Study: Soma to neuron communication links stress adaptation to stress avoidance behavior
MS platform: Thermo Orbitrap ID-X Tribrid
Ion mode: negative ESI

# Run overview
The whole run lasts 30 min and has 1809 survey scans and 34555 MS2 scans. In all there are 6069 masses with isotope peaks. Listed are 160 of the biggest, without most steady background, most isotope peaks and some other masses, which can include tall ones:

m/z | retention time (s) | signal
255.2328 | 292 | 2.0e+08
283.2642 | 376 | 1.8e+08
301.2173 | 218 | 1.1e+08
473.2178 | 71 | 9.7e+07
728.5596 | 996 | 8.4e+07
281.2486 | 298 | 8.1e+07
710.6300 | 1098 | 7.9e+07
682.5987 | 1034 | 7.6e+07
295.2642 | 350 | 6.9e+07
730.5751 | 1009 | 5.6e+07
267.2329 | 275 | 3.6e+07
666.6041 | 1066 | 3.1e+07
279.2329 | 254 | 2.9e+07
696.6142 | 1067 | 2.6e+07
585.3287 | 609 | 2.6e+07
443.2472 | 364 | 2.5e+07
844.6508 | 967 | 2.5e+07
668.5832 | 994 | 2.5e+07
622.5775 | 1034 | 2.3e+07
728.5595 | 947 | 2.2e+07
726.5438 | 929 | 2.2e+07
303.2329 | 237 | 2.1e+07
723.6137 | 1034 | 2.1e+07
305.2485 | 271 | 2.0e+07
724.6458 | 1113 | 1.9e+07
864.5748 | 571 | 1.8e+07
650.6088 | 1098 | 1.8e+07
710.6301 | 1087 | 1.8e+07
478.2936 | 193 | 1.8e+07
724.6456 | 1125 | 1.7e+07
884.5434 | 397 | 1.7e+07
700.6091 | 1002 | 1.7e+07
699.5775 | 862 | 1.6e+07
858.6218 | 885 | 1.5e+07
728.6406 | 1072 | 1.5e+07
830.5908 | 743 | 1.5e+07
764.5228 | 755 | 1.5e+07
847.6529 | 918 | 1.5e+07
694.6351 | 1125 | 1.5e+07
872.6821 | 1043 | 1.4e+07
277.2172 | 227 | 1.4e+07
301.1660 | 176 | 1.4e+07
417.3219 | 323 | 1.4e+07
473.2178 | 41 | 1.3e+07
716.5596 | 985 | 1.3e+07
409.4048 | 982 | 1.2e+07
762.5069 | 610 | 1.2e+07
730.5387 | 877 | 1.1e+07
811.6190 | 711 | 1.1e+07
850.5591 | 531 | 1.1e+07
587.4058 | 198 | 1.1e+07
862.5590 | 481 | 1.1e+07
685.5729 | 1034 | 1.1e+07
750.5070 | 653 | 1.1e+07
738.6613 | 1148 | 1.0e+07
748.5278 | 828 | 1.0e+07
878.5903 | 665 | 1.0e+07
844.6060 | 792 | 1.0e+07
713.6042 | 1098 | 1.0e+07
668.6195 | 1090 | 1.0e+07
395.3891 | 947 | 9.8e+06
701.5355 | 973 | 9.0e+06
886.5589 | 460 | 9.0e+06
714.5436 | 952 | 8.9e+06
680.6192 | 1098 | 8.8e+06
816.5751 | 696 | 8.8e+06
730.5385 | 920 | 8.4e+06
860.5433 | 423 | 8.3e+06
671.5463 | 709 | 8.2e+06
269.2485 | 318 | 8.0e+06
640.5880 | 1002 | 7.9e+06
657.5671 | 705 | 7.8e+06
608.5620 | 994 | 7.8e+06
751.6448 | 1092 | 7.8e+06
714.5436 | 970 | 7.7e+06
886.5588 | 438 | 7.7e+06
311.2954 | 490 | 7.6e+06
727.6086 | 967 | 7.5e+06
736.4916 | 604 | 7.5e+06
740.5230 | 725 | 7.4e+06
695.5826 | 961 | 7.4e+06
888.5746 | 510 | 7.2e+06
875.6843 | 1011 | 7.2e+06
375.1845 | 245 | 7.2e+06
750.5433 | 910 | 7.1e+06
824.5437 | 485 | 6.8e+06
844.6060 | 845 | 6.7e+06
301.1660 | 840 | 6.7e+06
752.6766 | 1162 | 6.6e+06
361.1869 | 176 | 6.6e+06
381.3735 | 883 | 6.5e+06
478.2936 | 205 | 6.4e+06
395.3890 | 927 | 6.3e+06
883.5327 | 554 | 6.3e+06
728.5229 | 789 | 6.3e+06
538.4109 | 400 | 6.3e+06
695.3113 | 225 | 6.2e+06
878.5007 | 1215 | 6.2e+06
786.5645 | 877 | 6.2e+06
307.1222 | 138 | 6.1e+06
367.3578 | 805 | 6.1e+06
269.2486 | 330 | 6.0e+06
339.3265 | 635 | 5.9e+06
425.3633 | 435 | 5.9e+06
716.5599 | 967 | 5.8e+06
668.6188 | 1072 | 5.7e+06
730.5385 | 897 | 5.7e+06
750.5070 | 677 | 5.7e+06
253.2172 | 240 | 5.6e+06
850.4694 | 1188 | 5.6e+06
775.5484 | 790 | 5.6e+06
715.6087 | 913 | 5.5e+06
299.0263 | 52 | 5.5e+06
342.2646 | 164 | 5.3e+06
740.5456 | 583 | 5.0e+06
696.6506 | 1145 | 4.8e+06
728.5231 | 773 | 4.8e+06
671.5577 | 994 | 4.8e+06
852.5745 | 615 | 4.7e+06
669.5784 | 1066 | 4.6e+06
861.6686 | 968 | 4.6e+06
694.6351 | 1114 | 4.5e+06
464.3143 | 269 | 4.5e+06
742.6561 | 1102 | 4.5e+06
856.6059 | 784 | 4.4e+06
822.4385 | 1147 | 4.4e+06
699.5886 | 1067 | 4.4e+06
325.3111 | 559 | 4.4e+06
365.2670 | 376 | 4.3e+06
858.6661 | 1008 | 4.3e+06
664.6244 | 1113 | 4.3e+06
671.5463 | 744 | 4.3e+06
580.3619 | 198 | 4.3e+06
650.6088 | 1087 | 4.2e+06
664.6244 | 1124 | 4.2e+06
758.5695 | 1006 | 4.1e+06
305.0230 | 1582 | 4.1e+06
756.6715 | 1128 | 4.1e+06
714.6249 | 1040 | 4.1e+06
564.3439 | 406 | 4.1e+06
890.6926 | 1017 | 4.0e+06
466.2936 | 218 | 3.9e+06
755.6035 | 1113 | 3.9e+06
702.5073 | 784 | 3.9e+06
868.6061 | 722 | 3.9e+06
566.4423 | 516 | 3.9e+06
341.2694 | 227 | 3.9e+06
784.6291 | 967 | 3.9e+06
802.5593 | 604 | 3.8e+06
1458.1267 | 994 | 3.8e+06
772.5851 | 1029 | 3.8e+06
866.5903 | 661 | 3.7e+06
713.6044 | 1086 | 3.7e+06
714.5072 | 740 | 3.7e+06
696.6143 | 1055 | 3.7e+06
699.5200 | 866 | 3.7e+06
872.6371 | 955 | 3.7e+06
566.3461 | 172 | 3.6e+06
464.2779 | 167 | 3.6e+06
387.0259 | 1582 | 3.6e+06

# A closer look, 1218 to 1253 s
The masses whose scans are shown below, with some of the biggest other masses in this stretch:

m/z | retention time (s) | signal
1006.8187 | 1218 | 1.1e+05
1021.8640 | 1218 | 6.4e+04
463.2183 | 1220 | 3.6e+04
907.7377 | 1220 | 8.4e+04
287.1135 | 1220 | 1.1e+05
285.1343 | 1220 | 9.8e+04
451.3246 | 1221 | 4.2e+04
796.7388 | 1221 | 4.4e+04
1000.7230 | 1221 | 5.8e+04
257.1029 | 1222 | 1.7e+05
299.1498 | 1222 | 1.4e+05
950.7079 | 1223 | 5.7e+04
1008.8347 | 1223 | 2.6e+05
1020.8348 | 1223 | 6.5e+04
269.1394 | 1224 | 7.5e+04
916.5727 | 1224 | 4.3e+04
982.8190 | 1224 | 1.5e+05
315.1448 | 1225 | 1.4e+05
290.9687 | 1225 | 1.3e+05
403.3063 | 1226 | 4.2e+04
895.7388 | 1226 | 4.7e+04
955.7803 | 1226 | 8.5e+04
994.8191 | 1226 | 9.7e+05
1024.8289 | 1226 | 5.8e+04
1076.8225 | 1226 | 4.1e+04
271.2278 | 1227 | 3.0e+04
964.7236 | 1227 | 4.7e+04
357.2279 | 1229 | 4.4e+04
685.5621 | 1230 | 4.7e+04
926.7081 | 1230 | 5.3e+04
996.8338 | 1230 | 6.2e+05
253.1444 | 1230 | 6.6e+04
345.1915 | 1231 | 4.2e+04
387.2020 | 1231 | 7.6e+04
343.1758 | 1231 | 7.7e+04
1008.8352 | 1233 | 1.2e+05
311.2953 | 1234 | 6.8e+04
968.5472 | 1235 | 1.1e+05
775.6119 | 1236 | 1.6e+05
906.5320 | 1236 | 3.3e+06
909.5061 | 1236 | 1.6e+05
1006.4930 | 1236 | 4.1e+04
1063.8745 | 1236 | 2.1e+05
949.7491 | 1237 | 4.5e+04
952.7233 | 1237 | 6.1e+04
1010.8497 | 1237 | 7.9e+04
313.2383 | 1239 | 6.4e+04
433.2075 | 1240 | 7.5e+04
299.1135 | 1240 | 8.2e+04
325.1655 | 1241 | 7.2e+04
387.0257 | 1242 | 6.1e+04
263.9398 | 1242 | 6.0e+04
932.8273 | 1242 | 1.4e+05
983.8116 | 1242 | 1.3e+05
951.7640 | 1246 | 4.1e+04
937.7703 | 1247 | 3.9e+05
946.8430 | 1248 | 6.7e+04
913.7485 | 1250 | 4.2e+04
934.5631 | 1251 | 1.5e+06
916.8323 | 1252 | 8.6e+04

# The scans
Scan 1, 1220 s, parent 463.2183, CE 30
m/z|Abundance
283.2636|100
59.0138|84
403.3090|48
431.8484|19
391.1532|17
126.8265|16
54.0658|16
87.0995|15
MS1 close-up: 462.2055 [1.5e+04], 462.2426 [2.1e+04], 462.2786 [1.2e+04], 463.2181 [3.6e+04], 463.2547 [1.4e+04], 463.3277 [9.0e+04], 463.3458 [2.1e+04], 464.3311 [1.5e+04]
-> Ion formula probably C21H35O11-. This ion alone may not settle the call. Estimated probability 0.68. The spectrum may be mixed.
Peak formulas, by exact mass: 59.0138 = C2H3O2-

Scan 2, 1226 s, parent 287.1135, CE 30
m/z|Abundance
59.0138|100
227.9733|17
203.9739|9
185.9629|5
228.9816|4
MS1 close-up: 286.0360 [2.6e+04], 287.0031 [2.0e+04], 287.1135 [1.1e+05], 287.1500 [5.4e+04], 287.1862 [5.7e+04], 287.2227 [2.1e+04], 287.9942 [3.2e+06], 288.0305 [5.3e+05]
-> Ion formula probably C13H19O7-. Estimated probability 0.56. The spectrum may be mixed.
Peak formulas, by exact mass: 59.0138 = C2H3O2-

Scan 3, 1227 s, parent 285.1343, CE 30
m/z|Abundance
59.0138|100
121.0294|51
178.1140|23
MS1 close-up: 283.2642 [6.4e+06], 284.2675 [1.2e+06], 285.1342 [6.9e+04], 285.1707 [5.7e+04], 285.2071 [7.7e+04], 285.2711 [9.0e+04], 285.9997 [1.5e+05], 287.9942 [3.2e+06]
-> Ion formula probably C14H21O6-. Estimated probability 0.85. The spectrum may be mixed.
Peak formulas, by exact mass: 59.0138 = C2H3O2- | 121.0294 = C7H5O2- (C7H16O4 lost)

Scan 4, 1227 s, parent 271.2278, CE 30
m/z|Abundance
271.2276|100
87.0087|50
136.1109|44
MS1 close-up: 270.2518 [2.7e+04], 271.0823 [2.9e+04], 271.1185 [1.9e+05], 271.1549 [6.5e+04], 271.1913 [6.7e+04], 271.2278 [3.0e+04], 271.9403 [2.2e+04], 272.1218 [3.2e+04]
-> Ion formula probably C16H31O3-. This scan alone may not settle the call. Estimated probability 0.70. The spectrum may be mixed.
Peak formulas, by exact mass: 87.0087 = C3H3O3- (C13H28 lost) | 271.2276 = precursor

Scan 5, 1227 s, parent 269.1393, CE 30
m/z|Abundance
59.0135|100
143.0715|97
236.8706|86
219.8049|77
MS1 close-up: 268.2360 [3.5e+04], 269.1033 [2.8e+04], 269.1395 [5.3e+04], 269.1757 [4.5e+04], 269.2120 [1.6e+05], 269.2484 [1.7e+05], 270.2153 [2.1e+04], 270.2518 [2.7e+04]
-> Ion formula probably C14H21O5-. Estimated probability 0.72. The spectrum may be mixed.
Peak formulas, by exact mass: 59.0135 = C2H3O2- | 143.0715 = C7H11O3- (C7H10O2 lost)

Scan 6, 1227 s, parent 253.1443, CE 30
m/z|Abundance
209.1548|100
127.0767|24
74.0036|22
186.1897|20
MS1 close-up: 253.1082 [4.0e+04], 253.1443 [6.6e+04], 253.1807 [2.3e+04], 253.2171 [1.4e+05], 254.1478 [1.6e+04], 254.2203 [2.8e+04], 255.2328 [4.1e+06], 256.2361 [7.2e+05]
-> C14H21O4-; most likely C14H22O4 as [M-H]-. No structure assigned. Estimated probability 0.84. The spectrum may be mixed.
Structure candidates for C14H22O4 [M-H]-, most likely first: C=C1C(=O)OC(CCCCCCCC)C1C(=O)O (26%) | 4-methyl-2-octyl-5-oxo-2H-furan-3-carboxylic acid, CCCCCCCCC1OC(=O)C(C)=C1C(=O)O (5%) | not listed (69%)
Peak formulas, by exact mass: 127.0767 = C7H11O2- (C7H10O2 lost) | 209.1548 = C13H21O2- (CO2 lost)

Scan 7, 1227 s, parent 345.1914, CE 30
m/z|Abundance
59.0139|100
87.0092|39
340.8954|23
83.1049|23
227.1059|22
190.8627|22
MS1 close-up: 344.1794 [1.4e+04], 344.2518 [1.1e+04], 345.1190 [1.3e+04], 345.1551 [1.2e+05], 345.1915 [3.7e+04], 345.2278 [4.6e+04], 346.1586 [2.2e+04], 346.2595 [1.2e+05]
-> Ion formula probably C17H29O7-. Estimated probability 0.65. The spectrum may be mixed.
Peak formulas, by exact mass: 59.0139 = C2H3O2- | 87.0092 = C3H3O3-

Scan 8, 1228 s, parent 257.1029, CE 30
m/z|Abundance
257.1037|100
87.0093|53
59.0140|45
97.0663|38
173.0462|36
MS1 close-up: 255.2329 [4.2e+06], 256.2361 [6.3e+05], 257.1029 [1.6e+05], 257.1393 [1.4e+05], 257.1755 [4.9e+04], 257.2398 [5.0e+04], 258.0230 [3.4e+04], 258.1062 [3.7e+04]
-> C12H17O6-; most likely C12H18O6 as [M-H]-. No structure assigned. Estimated probability 0.76. The spectrum may be mixed.
Peak formulas, by exact mass: 59.0140 = C2H3O2- (C10H14O4 lost) | 87.0093 = C3H3O3- (C9H14O3 lost) | 97.0663 = C6H9O- (C6H8O5 lost) | 173.0462 = C7H9O5- (C5H8O lost) | 257.1037 = precursor

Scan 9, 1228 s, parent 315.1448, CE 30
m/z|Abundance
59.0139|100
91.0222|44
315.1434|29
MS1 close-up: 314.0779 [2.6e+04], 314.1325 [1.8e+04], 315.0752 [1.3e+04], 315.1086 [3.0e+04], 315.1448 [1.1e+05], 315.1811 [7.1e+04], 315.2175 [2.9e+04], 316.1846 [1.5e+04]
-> Ion formula C15H23O7-; adduct and structure open. This scan alone may not settle the call. Estimated probability 0.93. The spectrum may be mixed.
Peak formulas, by exact mass: 59.0139 = C2H3O2- | 315.1434 = precursor

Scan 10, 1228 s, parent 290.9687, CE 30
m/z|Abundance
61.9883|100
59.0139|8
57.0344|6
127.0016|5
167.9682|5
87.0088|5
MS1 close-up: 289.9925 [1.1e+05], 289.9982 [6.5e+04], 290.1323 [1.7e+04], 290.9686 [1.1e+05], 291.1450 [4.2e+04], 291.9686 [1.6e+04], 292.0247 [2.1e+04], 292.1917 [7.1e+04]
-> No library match. Formula candidates: C8H5Cl2N4O4- 0.08.

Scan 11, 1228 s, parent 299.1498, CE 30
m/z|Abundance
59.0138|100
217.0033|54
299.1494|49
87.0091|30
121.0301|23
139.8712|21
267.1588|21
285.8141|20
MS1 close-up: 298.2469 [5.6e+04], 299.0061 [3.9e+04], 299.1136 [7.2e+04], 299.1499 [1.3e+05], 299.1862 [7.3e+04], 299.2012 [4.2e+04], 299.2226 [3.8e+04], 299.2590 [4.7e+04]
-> Ion formula probably C15H23O6-. This scan alone may not settle the call. Estimated probability 0.69. The spectrum may be mixed.
Peak formulas, by exact mass: 59.0138 = C2H3O2- | 87.0091 = C3H3O3- | 121.0301 = C7H5O2- (C8H18O4 lost) | 299.1494 = precursor

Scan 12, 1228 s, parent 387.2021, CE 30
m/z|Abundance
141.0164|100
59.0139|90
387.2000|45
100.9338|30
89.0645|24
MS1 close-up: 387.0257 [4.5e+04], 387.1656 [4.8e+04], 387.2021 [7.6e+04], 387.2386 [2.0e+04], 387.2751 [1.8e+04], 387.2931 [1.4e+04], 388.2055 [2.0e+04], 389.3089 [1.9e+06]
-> Ion formula probably C19H31O8-. This scan alone may not settle the call. Much of the strong signal is not assigned to this ion. The spectrum may be mixed.

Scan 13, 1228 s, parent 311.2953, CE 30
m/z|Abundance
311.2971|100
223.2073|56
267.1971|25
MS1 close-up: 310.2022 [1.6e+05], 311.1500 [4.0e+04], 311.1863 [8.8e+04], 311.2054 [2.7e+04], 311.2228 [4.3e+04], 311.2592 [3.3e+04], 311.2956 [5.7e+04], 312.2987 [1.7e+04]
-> C20H39O2-; most likely C20H40O2 as [M-H]-. No structure assigned. Estimated probability 0.75. The spectrum may be mixed.
Peak formulas, by exact mass: 223.2073 = C15H27O- (C5H12O lost) | 311.2971 = precursor

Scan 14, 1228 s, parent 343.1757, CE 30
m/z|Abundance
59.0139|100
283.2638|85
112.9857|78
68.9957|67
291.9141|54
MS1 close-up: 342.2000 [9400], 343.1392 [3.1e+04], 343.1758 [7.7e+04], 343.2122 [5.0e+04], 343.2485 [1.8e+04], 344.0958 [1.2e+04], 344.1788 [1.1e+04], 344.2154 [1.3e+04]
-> Ion formula probably C17H27O7-. This scan alone may not settle the call. Much of the strong signal is not assigned to this ion. The spectrum may be mixed.

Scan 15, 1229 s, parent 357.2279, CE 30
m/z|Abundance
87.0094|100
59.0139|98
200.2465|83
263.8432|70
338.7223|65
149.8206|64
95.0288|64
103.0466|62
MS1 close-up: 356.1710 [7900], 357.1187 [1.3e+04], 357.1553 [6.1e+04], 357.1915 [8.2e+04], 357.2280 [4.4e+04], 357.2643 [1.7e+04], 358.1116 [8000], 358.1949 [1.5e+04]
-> Ion formula probably C19H33O6-. Much of the strong signal is not assigned to this ion. The spectrum may be mixed.

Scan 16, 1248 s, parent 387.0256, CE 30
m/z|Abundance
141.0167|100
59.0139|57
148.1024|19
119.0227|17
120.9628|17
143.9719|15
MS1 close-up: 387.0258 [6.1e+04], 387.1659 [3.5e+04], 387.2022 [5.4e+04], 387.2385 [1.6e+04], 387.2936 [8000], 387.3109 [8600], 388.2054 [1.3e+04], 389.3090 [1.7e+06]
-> Likely salt cluster ion: C10H15O10Na4-. This scan alone may not settle the call. Estimated probability 0.79. The spectrum may be mixed.

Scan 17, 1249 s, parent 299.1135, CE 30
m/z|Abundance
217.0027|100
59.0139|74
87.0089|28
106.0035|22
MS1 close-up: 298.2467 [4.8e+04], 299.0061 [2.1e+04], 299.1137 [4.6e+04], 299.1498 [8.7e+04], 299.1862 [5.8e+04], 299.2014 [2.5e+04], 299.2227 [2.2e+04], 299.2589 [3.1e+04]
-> Ion formula probably C14H19O7-. This scan alone may not settle the call. The spectrum may be mixed.

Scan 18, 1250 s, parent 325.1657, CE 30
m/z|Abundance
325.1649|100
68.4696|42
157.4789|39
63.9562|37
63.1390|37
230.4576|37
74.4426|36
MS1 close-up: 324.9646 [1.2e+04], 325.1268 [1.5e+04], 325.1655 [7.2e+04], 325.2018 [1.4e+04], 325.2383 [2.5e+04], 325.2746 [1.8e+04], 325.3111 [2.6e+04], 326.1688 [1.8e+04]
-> Ion formula probably C17H25O6-. This scan alone may not settle the call. Much of the strong signal is not assigned to this ion. The spectrum may be mixed.

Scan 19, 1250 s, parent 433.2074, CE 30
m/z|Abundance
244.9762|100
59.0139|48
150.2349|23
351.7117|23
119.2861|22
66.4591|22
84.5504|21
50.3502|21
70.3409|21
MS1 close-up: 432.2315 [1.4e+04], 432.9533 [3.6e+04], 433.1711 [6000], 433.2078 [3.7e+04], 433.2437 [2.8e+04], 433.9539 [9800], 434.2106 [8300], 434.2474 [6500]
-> Ion formula probably C20H33O10-. This scan alone may not settle the call. Much of the strong signal is not assigned to this ion. The spectrum may be mixed.

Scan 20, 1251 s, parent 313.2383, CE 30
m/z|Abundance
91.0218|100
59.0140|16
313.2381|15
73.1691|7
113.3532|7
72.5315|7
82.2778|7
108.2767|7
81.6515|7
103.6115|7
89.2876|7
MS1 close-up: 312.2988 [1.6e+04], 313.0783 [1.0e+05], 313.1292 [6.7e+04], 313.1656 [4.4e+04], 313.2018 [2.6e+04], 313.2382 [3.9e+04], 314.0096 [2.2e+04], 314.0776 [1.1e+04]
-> Ion formula probably C18H33O4-. This scan alone may not settle the call. Much of the strong signal is not assigned to this ion. The spectrum may be mixed.

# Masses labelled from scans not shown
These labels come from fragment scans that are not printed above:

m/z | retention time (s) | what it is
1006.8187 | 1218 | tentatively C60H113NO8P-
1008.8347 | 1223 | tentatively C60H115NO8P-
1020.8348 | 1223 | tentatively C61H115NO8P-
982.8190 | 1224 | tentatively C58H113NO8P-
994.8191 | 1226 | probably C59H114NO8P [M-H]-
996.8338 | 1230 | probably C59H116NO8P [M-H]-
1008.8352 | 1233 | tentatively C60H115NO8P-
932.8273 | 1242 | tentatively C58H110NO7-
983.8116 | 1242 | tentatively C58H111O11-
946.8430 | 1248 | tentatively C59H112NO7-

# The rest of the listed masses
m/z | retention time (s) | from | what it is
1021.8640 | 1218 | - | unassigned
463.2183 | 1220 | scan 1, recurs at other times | tentatively C21H35O11- (the spectrum may be mixed) (perhaps background, or a peak's tail)
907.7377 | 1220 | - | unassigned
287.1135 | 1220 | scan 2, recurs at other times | tentatively C13H19O7- (the spectrum may be mixed) (perhaps background, or a peak's tail)
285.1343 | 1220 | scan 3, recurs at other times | tentatively C14H21O6- (the spectrum may be mixed) (perhaps background, or a peak's tail)
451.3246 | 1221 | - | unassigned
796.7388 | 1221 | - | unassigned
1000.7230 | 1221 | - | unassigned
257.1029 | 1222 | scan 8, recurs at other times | probably C12H18O6 [M-H]- (the spectrum may be mixed) (perhaps background, or a peak's tail)
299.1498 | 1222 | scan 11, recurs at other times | tentatively C15H23O6- (the spectrum may be mixed) (perhaps background, or a peak's tail)
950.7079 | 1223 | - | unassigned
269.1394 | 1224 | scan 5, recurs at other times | tentatively C14H21O5- (the spectrum may be mixed) (perhaps background, or a peak's tail)
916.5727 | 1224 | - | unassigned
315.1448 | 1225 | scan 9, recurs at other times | probably C15H23O7- (the spectrum may be mixed) (perhaps background, or a peak's tail)
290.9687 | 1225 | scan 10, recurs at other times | unassigned (perhaps background, or a peak's tail)
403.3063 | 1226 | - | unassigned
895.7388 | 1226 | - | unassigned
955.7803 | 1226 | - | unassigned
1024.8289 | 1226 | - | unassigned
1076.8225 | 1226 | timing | probably [M-H+CH3COONa]- of the molecule that gives 994.8191 (C59H114NO8P)
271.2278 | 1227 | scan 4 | tentatively C16H31O3- (the spectrum may be mixed)
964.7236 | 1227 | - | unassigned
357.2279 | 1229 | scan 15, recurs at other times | tentatively C19H33O6- (the spectrum may be mixed) (perhaps background, or a peak's tail)
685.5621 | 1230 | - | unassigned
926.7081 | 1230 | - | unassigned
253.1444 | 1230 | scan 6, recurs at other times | probably C14H22O4 [M-H]- (the spectrum may be mixed) (perhaps background, or a peak's tail)
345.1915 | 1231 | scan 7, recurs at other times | tentatively C17H29O7- (the spectrum may be mixed) (perhaps background, or a peak's tail)
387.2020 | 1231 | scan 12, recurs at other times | tentatively C19H31O8- (the spectrum may be mixed) (perhaps background, or a peak's tail)
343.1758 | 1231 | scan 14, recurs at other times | tentatively C17H27O7- (the spectrum may be mixed) (perhaps background, or a peak's tail)
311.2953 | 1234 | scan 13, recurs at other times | probably C20H40O2 [M-H]- (the spectrum may be mixed) (perhaps background, or a peak's tail)
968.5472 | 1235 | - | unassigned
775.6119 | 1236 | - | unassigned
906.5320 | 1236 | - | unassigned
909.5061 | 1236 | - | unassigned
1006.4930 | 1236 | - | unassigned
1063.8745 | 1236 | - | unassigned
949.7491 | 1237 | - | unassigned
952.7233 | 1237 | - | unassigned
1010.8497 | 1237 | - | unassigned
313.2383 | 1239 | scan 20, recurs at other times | tentatively C18H33O4- (the spectrum may be mixed) (perhaps background, or a peak's tail)
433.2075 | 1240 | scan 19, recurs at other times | tentatively C20H33O10- (the spectrum may be mixed) (perhaps background, or a peak's tail)
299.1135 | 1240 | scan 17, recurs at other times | tentatively C14H19O7- (the spectrum may be mixed) (perhaps background, or a peak's tail)
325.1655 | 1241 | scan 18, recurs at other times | tentatively C17H25O6- (the spectrum may be mixed) (perhaps background, or a peak's tail)
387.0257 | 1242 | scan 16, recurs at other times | probably a salt cluster ion (perhaps background, or a peak's tail)
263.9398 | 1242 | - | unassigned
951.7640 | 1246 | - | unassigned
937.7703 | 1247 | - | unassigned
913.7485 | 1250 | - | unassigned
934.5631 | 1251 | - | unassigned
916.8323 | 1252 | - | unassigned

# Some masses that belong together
- At 1226 s, 2 masses probably come from one molecule, C59H114NO8P: 994.8191 [M-H]- and 1076.8225 [M-H+CH3COONa]-.